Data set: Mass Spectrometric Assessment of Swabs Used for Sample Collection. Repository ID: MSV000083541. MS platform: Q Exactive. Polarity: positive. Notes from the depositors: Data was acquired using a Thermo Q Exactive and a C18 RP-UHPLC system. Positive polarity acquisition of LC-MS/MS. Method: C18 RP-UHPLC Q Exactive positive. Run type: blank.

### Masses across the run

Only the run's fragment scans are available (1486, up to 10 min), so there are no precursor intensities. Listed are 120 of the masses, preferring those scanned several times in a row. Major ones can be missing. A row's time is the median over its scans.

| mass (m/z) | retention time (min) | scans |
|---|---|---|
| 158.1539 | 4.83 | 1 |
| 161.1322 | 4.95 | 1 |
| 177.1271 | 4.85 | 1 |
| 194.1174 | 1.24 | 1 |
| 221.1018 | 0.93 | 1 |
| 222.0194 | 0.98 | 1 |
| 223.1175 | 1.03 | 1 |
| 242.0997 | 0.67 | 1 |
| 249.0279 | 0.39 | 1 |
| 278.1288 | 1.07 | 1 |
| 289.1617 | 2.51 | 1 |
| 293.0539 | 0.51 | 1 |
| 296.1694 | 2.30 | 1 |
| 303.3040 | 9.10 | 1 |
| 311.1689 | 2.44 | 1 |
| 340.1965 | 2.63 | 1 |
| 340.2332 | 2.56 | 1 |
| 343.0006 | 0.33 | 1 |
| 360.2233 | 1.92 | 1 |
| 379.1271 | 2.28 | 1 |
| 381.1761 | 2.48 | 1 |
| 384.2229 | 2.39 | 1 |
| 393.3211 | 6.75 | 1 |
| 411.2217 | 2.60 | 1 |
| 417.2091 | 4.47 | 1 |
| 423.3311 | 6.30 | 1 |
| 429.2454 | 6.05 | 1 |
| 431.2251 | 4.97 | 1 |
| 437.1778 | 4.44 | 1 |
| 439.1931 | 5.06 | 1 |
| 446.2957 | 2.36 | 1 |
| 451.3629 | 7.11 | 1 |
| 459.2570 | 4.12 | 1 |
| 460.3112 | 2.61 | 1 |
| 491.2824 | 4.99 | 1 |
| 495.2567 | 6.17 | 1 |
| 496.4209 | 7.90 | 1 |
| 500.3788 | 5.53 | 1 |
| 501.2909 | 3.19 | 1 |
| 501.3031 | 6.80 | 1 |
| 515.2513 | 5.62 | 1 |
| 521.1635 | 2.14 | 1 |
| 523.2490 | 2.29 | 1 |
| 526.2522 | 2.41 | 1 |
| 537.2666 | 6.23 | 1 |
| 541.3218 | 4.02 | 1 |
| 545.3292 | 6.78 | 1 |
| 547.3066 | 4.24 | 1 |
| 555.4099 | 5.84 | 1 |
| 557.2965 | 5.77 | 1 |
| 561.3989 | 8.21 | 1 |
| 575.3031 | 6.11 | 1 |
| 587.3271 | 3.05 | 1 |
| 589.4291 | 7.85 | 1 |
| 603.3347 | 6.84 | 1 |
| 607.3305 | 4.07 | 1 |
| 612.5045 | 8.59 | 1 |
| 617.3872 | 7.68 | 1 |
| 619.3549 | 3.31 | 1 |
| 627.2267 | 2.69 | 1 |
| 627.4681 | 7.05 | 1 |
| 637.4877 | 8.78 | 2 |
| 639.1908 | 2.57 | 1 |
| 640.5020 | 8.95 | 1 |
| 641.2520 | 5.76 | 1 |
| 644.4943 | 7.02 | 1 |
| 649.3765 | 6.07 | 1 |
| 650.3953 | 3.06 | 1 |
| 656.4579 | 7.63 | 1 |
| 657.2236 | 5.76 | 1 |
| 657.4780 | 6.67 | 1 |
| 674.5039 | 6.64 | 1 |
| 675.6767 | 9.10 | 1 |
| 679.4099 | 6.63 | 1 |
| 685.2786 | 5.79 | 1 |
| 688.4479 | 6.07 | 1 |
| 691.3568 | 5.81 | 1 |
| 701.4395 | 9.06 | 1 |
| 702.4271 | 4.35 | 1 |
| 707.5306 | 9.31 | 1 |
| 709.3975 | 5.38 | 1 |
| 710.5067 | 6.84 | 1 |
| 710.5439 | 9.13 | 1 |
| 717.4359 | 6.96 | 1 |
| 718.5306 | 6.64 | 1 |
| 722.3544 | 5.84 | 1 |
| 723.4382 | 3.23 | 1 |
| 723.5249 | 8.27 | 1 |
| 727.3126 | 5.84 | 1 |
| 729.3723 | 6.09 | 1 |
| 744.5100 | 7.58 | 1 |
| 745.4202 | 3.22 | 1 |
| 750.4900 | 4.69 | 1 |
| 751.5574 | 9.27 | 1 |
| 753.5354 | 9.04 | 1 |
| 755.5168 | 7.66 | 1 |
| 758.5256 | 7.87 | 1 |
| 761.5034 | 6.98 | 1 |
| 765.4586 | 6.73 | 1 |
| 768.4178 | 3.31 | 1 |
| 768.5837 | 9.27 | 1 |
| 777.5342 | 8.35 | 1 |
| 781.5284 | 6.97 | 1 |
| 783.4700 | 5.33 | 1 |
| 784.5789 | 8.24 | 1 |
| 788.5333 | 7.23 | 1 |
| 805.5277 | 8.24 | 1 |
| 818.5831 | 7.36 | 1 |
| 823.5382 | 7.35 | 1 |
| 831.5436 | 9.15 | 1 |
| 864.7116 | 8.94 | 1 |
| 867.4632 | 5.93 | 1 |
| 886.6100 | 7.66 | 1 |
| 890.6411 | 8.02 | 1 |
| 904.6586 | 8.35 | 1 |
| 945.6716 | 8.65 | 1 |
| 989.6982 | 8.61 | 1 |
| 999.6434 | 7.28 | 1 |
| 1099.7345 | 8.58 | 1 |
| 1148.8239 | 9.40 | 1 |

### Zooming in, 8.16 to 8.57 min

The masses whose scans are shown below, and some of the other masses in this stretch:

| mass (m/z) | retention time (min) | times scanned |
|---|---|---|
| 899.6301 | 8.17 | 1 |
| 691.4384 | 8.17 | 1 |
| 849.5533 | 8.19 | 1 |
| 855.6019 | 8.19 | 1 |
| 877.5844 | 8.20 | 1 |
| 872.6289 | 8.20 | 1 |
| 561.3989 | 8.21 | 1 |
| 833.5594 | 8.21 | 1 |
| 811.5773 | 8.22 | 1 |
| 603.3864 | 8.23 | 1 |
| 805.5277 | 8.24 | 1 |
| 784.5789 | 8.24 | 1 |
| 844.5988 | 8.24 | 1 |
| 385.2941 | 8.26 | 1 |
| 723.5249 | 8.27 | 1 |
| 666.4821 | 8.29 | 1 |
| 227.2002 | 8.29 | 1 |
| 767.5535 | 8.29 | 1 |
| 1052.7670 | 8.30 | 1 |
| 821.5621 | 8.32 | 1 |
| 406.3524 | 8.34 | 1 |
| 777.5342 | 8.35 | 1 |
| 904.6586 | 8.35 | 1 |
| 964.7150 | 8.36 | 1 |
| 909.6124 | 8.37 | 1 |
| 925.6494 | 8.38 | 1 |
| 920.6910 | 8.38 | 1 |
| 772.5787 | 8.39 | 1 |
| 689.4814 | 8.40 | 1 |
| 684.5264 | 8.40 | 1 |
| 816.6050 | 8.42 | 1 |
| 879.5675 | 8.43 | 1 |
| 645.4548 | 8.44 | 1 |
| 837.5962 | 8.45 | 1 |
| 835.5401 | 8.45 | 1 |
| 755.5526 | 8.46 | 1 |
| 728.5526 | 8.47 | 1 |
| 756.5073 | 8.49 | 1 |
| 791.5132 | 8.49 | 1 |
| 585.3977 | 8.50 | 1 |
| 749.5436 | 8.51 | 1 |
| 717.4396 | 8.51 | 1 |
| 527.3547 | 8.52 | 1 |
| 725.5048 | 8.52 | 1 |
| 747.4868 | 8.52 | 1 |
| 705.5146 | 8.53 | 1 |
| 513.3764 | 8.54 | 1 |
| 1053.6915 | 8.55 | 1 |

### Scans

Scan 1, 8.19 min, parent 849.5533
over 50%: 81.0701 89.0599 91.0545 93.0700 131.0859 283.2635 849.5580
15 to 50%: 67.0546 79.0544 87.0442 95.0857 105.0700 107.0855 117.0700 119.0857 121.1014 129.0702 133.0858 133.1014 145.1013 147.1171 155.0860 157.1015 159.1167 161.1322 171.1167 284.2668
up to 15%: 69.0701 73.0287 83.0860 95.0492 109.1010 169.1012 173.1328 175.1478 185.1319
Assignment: [M+Na]+ of C42H82O15; a weak lead is CCCCCCCCCC(=O)OCCOCCOCCOCCOCCOCCOCCOCCOCCOCCOCCOCCOC(=O)CCCCCCC or something close to it. Another ion of the same compound would help confirm this.
Peaks:
  849.5580 C42H82NaO15+ precursor
  283.2635 C18H35O2+
  185.1319 C14H17+
  175.1478 C13H19+
  173.1328 C13H17+
  171.1167 C13H15+
  169.1012 C13H13+
  161.1322 C12H17+
  159.1167 C12H15+
  157.1015 C12H13+
  155.0860 C12H11+
  147.1171 C11H15+
  145.1013 C11H13+
  131.0859 C10H11+
  129.0702 C10H9+
  121.1014 C9H13+
  119.0857 C9H11+
  117.0700 C9H9+
  109.1010 C8H13+
  107.0855 C8H11+
  105.0700 C8H9+
  95.0857 C7H11+
  95.0492 C6H7O+
  93.0700 C7H9+
  91.0545 C7H7+
  89.0599 C4H9O2+
  87.0442 C4H7O2+
  83.0860 C6H11+
  81.0701 C6H9+
  79.0544 C6H7+
  73.0287 C3H5O2+
  69.0701 C5H9+
  67.0546 C5H7+

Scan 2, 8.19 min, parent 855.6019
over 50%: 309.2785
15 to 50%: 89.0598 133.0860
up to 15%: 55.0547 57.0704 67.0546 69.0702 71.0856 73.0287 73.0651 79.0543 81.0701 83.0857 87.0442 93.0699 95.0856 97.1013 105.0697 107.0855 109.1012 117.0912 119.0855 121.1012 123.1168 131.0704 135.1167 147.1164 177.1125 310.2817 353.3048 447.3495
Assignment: Best ion formula, uncertain: C44H87O15+.
Peaks:
  309.2785 C20H37O2+
  95.0856 C7H11+
  89.0598 C4H9O2+
  87.0442 C4H7O2+
  83.0857 C6H11+
  81.0701 C6H9+
  69.0702 C5H9+
Chance of each structure for C44H86O15 [M+H]+:
  CCCCCCCCC=CCCCCCCCC(=O)OCCOCCOCCOCCOCCOCCOCCOCCOCCOCCOCCOCCOCCO (in silico) (0.19)
  other (0.81)

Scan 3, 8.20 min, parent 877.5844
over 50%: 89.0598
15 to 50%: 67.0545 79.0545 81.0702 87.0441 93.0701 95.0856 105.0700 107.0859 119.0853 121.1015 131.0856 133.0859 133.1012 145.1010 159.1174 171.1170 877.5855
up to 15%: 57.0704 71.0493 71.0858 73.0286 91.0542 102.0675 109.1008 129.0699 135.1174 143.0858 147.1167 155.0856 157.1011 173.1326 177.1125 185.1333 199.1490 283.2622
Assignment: Best ion formula, uncertain: C44H86NaO15+. Another ion of the same compound would help confirm this.
Peaks:
  877.5855 C44H86NaO15+ precursor
  283.2622 C18H35O2+
  199.1490 C15H19+
  185.1333 C14H17+
  173.1326 C13H17+
  171.1170 C13H15+
  159.1174 C12H15+
  157.1011 C12H13+
  155.0856 C12H11+
  147.1167 C11H15+
  145.1010 C11H13+
  143.0858 C11H11+
  135.1174 C10H15+
  131.0856 C10H11+
  129.0699 C10H9+
  121.1015 C9H13+
  119.0853 C9H11+
  109.1008 C8H13+
  107.0859 C8H11+
  105.0700 C8H9+
  95.0856 C7H11+
  93.0701 C7H9+
  91.0542 C7H7+
  89.0598 C4H9O2+
  87.0441 C4H7O2+
  81.0702 C6H9+
  79.0545 C6H7+
  73.0286 C3H5O2+
  71.0858 C5H11+
  71.0493 C4H7O+
  67.0545 C5H7+
  57.0704 C4H9+

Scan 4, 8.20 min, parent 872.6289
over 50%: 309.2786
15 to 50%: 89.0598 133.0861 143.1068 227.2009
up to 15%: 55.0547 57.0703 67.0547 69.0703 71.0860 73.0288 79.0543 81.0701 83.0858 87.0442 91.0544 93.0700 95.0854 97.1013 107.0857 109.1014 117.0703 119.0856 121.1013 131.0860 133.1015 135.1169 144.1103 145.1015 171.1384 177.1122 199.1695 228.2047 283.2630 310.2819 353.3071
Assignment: Best ion formula, uncertain: C44H90NO15+.
Peaks:
  309.2786 C20H37O2+
  283.2630 C18H35O2+
  227.2009 C14H27O2+
  171.1384 C10H19O2+
  143.1068 C8H15O2+
  121.1013 C9H13+
  109.1014 C8H13+
  95.0854 C7H11+
  93.0700 C7H9+
  89.0598 C4H9O2+
  87.0442 C4H7O2+
  83.0858 C6H11+
  81.0701 C6H9+
  69.0703 C5H9+
  67.0547 C5H7+
  57.0703 C4H9+
Chance of each structure for C44H86O15 [M+NH4]+:
  CCCCCCCCC=CCCCCCCCC(=O)OCCOCCOCCOCCOCCOCCOCCOCCOCCOCCOCCOCCOCCO (in silico) (0.19)
  other (0.81)

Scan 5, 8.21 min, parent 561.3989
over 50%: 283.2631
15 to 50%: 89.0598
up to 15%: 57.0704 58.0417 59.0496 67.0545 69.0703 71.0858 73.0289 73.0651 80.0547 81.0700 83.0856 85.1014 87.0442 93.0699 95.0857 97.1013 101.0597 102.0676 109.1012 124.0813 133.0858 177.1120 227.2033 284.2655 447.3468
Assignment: Best ion formula, uncertain: C30H57O9+. Another ion of the same compound would help confirm this.
Peaks:
  283.2631 C18H35O2+
  95.0857 C7H11+
  89.0598 C4H9O2+
  87.0442 C4H7O2+
  85.1014 C6H13+
  81.0700 C6H9+
  73.0289 C3H5O2+
  71.0858 C5H11+
  57.0704 C4H9+

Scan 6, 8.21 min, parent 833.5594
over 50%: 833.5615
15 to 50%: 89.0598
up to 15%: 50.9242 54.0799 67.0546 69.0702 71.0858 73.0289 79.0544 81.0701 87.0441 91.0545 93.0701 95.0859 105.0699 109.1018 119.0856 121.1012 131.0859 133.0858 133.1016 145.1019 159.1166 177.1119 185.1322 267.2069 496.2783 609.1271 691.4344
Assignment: Best ion formula, uncertain: C42H82NaO14+. Another ion of the same compound would help confirm this.
Peaks:
  833.5615 C42H82NaO14+ precursor
  185.1322 C14H17+
  159.1166 C12H15+
  145.1019 C11H13+
  131.0859 C10H11+
  121.1012 C9H13+
  119.0856 C9H11+
  109.1018 C8H13+
  105.0699 C8H9+
  95.0859 C7H11+
  93.0701 C7H9+
  91.0545 C7H7+
  89.0598 C4H9O2+
  87.0441 C4H7O2+
  81.0701 C6H9+
  79.0544 C6H7+
  73.0289 C3H5O2+
  71.0858 C5H11+
  69.0702 C5H9+
  67.0546 C5H7+

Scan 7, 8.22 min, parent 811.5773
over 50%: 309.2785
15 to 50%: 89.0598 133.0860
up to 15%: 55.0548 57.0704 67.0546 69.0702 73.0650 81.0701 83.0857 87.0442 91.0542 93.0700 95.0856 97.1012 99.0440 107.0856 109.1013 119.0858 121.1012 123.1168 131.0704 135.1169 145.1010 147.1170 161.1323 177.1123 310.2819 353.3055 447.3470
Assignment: [M+H]+ of C42H82O14; a weak lead is CCCCCCCCC=CCCCCCCCC(=O)OCCOCCOCCOCCOCCOCCOCCOCCOCCOCCOCCOCCO or something close to it.
Peaks:
  309.2785 C20H37O2+
  95.0856 C7H11+
  89.0598 C4H9O2+
  87.0442 C4H7O2+
  83.0857 C6H11+
  81.0701 C6H9+
  69.0702 C5H9+

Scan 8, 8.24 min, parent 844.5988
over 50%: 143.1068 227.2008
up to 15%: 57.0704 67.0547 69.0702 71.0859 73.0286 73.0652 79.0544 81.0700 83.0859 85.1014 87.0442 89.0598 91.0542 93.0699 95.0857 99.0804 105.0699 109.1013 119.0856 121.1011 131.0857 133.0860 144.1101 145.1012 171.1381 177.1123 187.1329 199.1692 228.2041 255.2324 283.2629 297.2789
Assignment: Appears at about the same time as scan 1, and the two masses fit one molecule, C42H82O15, as [M+Na]+ there and [M+NH4]+ here. Going by this scan only: [M+NH4]+ of C42H82O15; a weak lead is CCCCCCCCCCCC(=O)OCCOCCOCCOCCOCCOCCOCCOCCOCCOCCOCCOCCOC(=O)CCCCC or something close to it.
Peaks:
  227.2008 C14H27O2+
  199.1692 C12H23O2+
  171.1381 C10H19O2+
  143.1068 C8H15O2+
  89.0598 C4H9O2+
  87.0442 C4H7O2+
  71.0859 C5H11+
  57.0704 C4H9+

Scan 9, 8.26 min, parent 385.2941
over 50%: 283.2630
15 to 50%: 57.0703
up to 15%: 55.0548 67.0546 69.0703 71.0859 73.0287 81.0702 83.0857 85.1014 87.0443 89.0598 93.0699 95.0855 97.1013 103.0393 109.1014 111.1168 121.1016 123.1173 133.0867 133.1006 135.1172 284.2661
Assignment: Formula candidates: C22H41O5+ 0.83. Top candidate: [M+H]+ of C22H40O5. If C22H41O5+: fragment formulas: 283.2630 C18H35O2+, 109.1014 C8H13+, 103.0393 C4H7O3+, 97.1013 C7H13+, 95.0855 C7H11+, 85.1014 C6H13+, 83.0857 C6H11+, 81.0702 C6H9+, 71.0859 C5H11+, 67.0546 C5H7+, 57.0703 C4H9+. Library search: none.

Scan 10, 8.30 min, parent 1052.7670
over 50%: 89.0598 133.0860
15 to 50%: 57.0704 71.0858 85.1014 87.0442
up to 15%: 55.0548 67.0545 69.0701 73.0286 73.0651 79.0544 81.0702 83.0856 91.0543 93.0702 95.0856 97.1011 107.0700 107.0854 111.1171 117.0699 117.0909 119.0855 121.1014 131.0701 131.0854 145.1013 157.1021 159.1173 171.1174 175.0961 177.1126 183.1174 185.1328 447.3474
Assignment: [M+NH4]+ of C52H106O19; a weak lead is CCCCCCCCCCCCCCCCOCCOCCOCCOCCOCCOCCOCCOCCOCCOCCOCCOCCOCCOCCOCCOCCOCCOCCO or something close to it.
Peaks:
  447.3474 C28H47O4+
  145.1013 C11H13+
  131.0854 C10H11+
  121.1014 C9H13+
  119.0855 C9H11+
  117.0909 C6H13O2+
  117.0699 C9H9+
  97.1011 C7H13+
  95.0856 C7H11+
  93.0702 C7H9+
  91.0543 C7H7+
  89.0598 C4H9O2+
  87.0442 C4H7O2+
  85.1014 C6H13+
  81.0702 C6H9+
  73.0651 C4H9O+
  73.0286 C3H5O2+
  71.0858 C5H11+
  69.0701 C5H9+
  67.0545 C5H7+
  57.0704 C4H9+

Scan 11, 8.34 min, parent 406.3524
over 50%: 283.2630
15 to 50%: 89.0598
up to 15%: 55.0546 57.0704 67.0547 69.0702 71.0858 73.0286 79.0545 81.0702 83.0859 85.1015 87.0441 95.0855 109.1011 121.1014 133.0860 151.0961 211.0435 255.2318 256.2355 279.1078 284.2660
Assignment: Ion C22H48NO5+, likely [M+NH4]+ of C22H44O5; structure open. Much of the strong signal is not assigned to this ion.

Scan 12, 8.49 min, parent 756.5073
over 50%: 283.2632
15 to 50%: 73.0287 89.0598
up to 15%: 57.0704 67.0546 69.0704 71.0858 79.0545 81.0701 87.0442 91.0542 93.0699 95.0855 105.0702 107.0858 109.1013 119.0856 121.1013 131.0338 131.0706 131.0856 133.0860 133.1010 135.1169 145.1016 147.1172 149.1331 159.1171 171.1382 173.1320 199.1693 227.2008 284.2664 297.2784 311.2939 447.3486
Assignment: Low-mass fragments fit 171.1382 C10H19O2+, 159.1171 C12H15+, 145.1016 C11H13+, 135.1169 C10H15+, 131.0856 C10H11+, 121.1013 C9H13+, 119.0856 C9H11+, 109.1013 C8H13+, 107.0858 C8H11+, 95.0855 C7H11+, 93.0699 C7H9+, 91.0542 C7H7+, 89.0598 C4H9O2+, 87.0442 C4H7O2+, 81.0701 C6H9+, 79.0545 C6H7+, 73.0287 C3H5O2+, 67.0546 C5H7+, 57.0704 C4H9+. Possible markers: 89.0598 (polyethylene glycol unit). No formula scored well. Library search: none.

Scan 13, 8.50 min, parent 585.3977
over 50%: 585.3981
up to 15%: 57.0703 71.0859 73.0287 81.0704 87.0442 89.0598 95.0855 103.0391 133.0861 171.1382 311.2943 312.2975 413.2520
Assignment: [M+Na]+ of C30H58O9; best candidate, uncertain: CCCCCCCCCC(=O)OCCOCCOCCOCCOCCOCCOC(=O)CCCCCCC. Another ion of the same compound would help confirm this.
Peaks:
  585.3981 C30H58NaO9+ precursor
  413.2520 C20H38NaO7+ loss of C10H20O2
  311.2943 C20H39O2+
  171.1382 C10H19O2+
  103.0391 C4H7O3+
  95.0855 C7H11+
  89.0598 C4H9O2+
  87.0442 C4H7O2+
  81.0704 C6H9+
  73.0287 C3H5O2+
  71.0859 C5H11+
  57.0703 C4H9+

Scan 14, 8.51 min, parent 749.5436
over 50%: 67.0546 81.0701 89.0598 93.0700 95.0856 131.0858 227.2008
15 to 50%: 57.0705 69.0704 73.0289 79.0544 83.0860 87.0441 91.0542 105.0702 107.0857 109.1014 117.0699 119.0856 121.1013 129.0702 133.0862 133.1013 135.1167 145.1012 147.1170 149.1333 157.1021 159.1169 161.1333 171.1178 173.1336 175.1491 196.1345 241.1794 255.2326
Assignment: Low-mass fragments fit 171.1178 C13H15+, 161.1333 C12H17+, 159.1169 C12H15+, 149.1333 C11H17+, 147.1170 C11H15+, 145.1012 C11H13+, 135.1167 C10H15+, 131.0858 C10H11+, 129.0702 C10H9+, 121.1013 C9H13+, 119.0856 C9H11+, 117.0699 C9H9+, 109.1014 C8H13+, 107.0857 C8H11+, 105.0702 C8H9+, 95.0856 C7H11+, 93.0700 C7H9+, 91.0542 C7H7+, 89.0598 C4H9O2+, 87.0441 C4H7O2+, 83.0860 C6H11+, 81.0701 C6H9+, 79.0544 C6H7+, 73.0289 C3H5O2+, 69.0704 C5H9+, 67.0546 C5H7+, 57.0705 C4H9+. Possible markers: 91.0542 (benzyl or tropylium), 89.0598 (polyethylene glycol unit). Formula candidates: C39H78N2O9P+ 0.18. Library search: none.

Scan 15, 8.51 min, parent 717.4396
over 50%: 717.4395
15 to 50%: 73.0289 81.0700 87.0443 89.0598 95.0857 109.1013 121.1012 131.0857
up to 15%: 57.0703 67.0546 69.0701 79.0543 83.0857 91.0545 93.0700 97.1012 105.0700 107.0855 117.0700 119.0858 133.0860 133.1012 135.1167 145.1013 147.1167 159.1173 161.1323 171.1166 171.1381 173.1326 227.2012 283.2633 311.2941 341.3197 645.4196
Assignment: Low-mass fragments fit 173.1326 C13H17+, 171.1381 C10H19O2+, 171.1166 C13H15+, 161.1323 C12H17+, 159.1173 C12H15+, 147.1167 C11H15+, 145.1013 C11H13+, 135.1167 C10H15+, 131.0857 C10H11+, 121.1012 C9H13+, 119.0858 C9H11+, 117.0700 C9H9+, 109.1013 C8H13+, 107.0855 C8H11+, 105.0700 C8H9+, 97.1012 C7H13+, 95.0857 C7H11+, 93.0700 C7H9+, 91.0545 C7H7+, 89.0598 C4H9O2+, 87.0443 C4H7O2+, 83.0857 C6H11+, 81.0700 C6H9+, 79.0543 C6H7+, 73.0289 C3H5O2+, 69.0701 C5H9+, 67.0546 C5H7+, 57.0703 C4H9+. Possible markers: 91.0545 (benzyl or tropylium), 89.0598 (polyethylene glycol unit). Formula candidates: C37H65O13+ 0.20. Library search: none.

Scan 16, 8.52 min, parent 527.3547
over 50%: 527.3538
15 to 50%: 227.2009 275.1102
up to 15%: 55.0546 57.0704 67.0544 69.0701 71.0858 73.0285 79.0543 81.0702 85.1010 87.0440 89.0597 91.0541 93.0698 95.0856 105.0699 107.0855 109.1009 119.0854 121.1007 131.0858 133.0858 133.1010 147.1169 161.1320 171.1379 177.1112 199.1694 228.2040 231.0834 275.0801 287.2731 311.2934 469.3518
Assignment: Low-mass fragments fit 147.1169 C11H15+, 121.1007 C9H13+, 119.0854 C9H11+, 109.1009 C8H13+, 107.0855 C8H11+, 105.0699 C8H9+, 95.0856 C7H11+, 93.0698 C7H9+, 91.0541 C7H7+, 89.0597 C4H9O2+, 87.0440 C4H7O2+, 81.0702 C6H9+, 71.0858 C5H11+, 69.0701 C5H9+, 67.0544 C5H7+, 57.0704 C4H9+, 55.0546 C4H7+. Possible markers: 89.0597 (polyethylene glycol unit). No formula scored well. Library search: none.

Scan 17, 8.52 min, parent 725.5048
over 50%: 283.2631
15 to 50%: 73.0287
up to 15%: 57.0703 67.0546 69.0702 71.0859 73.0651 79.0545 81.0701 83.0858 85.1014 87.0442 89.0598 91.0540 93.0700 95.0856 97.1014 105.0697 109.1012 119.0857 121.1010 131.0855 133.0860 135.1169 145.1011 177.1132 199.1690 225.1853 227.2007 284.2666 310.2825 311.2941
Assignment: Formula candidates: C37H73O13+ 0.50. Top candidate: [M+H]+ of C37H72O13. If C37H73O13+: peaks explained: 311.2941 C20H39O2+, 283.2631 C18H35O2+, 227.2007 C14H27O2+, 89.0598 C4H9O2+, 73.0287 C3H5O2+. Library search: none.

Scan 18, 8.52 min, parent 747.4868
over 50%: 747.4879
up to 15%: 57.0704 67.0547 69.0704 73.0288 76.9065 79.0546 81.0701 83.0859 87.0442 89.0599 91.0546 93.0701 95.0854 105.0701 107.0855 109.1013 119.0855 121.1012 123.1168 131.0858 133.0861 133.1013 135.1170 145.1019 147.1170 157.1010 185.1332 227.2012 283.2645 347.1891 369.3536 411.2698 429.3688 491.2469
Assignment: Low-mass fragments fit 157.1010 C12H13+, 147.1170 C11H15+, 145.1019 C11H13+, 135.1170 C10H15+, 131.0858 C10H11+, 123.1168 C9H15+, 121.1012 C9H13+, 119.0855 C9H11+, 109.1013 C8H13+, 107.0855 C8H11+, 105.0701 C8H9+, 95.0854 C7H11+, 93.0701 C7H9+, 91.0546 C7H7+, 89.0599 C4H9O2+, 87.0442 C4H7O2+, 83.0859 C6H11+, 81.0701 C6H9+, 79.0546 C6H7+, 73.0288 C3H5O2+, 69.0704 C5H9+, 67.0547 C5H7+, 57.0704 C4H9+. Possible markers: 91.0546 (benzyl or tropylium), 89.0599 (polyethylene glycol unit). Formula candidates: C39H71O13+ 0.25. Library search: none.

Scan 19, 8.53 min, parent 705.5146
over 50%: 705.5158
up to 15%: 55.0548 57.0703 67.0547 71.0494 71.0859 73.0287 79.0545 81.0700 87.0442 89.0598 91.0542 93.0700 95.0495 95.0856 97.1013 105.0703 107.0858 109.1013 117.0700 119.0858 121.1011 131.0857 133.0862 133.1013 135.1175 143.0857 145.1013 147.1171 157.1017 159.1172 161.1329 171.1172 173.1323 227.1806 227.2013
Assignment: Best ion formula, uncertain: C36H74NaO11+. Another ion of the same compound would help confirm this.
Peaks:
  705.5158 C36H74NaO11+ precursor
  227.2013 C14H27O2+
  227.1806 C17H23+
  173.1323 C13H17+
  171.1172 C13H15+
  161.1329 C12H17+
  159.1172 C12H15+
  157.1017 C12H13+
  147.1171 C11H15+
  145.1013 C11H13+
  143.0857 C11H11+
  135.1175 C10H15+
  131.0857 C10H11+
  121.1011 C9H13+
  119.0858 C9H11+
  117.0700 C9H9+
  109.1013 C8H13+
  107.0858 C8H11+
  105.0703 C8H9+
  97.1013 C7H13+
  95.0856 C7H11+
  95.0495 C6H7O+
  93.0700 C7H9+
  91.0542 C7H7+
  89.0598 C4H9O2+
  87.0442 C4H7O2+
  81.0700 C6H9+
  79.0545 C6H7+
  73.0287 C3H5O2+
  71.0859 C5H11+
  71.0494 C4H7O+
  67.0547 C5H7+
  57.0703 C4H9+
  55.0548 C4H7+

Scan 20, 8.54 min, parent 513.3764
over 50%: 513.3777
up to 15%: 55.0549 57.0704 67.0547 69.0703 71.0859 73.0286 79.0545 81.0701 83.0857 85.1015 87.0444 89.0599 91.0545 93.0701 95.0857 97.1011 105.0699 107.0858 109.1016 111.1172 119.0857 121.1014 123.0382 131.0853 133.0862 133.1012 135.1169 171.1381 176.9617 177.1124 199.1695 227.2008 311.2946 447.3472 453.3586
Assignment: Low-mass fragments fit 171.1381 C10H19O2+, 135.1169 C10H15+, 131.0853 C10H11+, 121.1014 C9H13+, 119.0857 C9H11+, 111.1172 C8H15+, 109.1016 C8H13+, 107.0858 C8H11+, 105.0699 C8H9+, 97.1011 C7H13+, 95.0857 C7H11+, 93.0701 C7H9+, 91.0545 C7H7+, 89.0599 C4H9O2+, 87.0444 C4H7O2+, 85.1015 C6H13+, 83.0857 C6H11+, 81.0701 C6H9+, 79.0545 C6H7+, 73.0286 C3H5O2+, 71.0859 C5H11+, 69.0703 C5H9+, 67.0547 C5H7+, 57.0704 C4H9+, 55.0549 C4H7+. Possible markers: 91.0545 (benzyl or tropylium), 89.0599 (polyethylene glycol unit). Formula candidates: C29H53O7+ 0.31. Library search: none.

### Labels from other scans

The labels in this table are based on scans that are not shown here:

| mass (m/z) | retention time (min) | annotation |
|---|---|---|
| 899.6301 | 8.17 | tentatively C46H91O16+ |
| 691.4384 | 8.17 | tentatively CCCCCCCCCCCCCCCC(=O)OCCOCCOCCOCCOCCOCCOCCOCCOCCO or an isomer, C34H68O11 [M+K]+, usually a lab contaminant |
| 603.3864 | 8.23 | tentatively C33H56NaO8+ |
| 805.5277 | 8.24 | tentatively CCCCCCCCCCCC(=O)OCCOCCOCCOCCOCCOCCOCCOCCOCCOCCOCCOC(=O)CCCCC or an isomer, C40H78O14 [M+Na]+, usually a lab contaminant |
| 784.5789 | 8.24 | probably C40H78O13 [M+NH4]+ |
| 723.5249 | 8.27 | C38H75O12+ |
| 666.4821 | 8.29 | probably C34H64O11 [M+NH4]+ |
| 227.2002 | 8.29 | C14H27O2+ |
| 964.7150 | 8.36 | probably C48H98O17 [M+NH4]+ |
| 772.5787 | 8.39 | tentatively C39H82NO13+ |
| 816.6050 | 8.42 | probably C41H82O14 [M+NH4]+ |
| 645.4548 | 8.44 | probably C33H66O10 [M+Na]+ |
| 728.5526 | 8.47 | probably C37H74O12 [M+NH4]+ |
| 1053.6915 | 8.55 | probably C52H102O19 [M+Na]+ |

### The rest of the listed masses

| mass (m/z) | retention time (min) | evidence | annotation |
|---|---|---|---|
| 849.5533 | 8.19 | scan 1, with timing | tentatively CCCCCCCCCC(=O)OCCOCCOCCOCCOCCOCCOCCOCCOCCOCCOCCOCCOC(=O)CCCCCCC or an isomer, C42H82O15 [M+Na]+, usually a lab contaminant, though it may just be [M+Na]+ of the molecule that gives 844.5988 (C42H82O15), usually a lab contaminant |
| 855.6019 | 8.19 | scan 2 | tentatively C44H87O15+ |
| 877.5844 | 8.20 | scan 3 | tentatively C44H86NaO15+ |
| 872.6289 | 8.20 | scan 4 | tentatively C44H90NO15+ |
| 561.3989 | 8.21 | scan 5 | tentatively C30H57O9+ |
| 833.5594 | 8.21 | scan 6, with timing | probably [M+Na]+ of the molecule that gives 811.5773 (C42H82O14), usually a lab contaminant |
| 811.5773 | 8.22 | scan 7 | tentatively CCCCCCCCC=CCCCCCCCC(=O)OCCOCCOCCOCCOCCOCCOCCOCCOCCOCCOCCOCCO or an isomer, C42H82O14 [M+H]+, usually a lab contaminant |
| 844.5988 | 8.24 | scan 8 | tentatively CCCCCCCCCCCC(=O)OCCOCCOCCOCCOCCOCCOCCOCCOCCOCCOCCOCCOC(=O)CCCCC or an isomer, C42H82O15 [M+NH4]+, usually a lab contaminant |
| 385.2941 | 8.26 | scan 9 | unassigned |
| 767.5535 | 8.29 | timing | probably [M+H]+ of the molecule that gives 784.5789 (C40H78O13) |
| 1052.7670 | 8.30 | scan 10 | tentatively CCCCCCCCCCCCCCCCOCCOCCOCCOCCOCCOCCOCCOCCOCCOCCOCCOCCOCCOCCOCCOCCOCCOCCO or an isomer, C52H106O19 [M+NH4]+, usually a lab contaminant |
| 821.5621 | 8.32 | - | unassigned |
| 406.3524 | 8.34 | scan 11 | probably C22H44O5 [M+NH4]+ (the spectrum may be mixed) |
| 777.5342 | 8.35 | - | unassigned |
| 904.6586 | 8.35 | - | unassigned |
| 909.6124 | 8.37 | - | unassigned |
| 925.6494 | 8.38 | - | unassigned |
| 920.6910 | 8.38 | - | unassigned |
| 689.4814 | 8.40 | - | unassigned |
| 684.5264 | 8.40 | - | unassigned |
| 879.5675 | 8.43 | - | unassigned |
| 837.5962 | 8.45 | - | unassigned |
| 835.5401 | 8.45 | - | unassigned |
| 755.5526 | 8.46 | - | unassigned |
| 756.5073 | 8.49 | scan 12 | unassigned |
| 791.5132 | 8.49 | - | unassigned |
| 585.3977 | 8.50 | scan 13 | tentatively CCCCCCCCCC(=O)OCCOCCOCCOCCOCCOCCOC(=O)CCCCCCC, C30H58O9 [M+Na]+, usually a lab contaminant |
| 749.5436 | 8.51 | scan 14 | unassigned |
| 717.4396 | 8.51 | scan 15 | unassigned |
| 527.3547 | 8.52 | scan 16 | unassigned |
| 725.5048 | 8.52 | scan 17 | unassigned |
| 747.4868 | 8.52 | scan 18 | unassigned |
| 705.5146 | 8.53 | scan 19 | tentatively C36H74NaO11+ |
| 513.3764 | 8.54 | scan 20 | unassigned |

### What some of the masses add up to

- At 8.22 min, 2 masses probably come from one molecule, tentatively CCCCCCCCC=CCCCCCCCC(=O)OCCOCCOCCOCCOCCOCCOCCOCCOCCOCCOCCOCCO or an isomer (C42H82O14), usually a lab contaminant: 811.5773 [M+H]+ and 833.5594 [M+Na]+.
- At 8.24 min, 2 masses probably come from one molecule, C40H78O13: 784.5789 [M+NH4]+ and 767.5535 [M+H]+.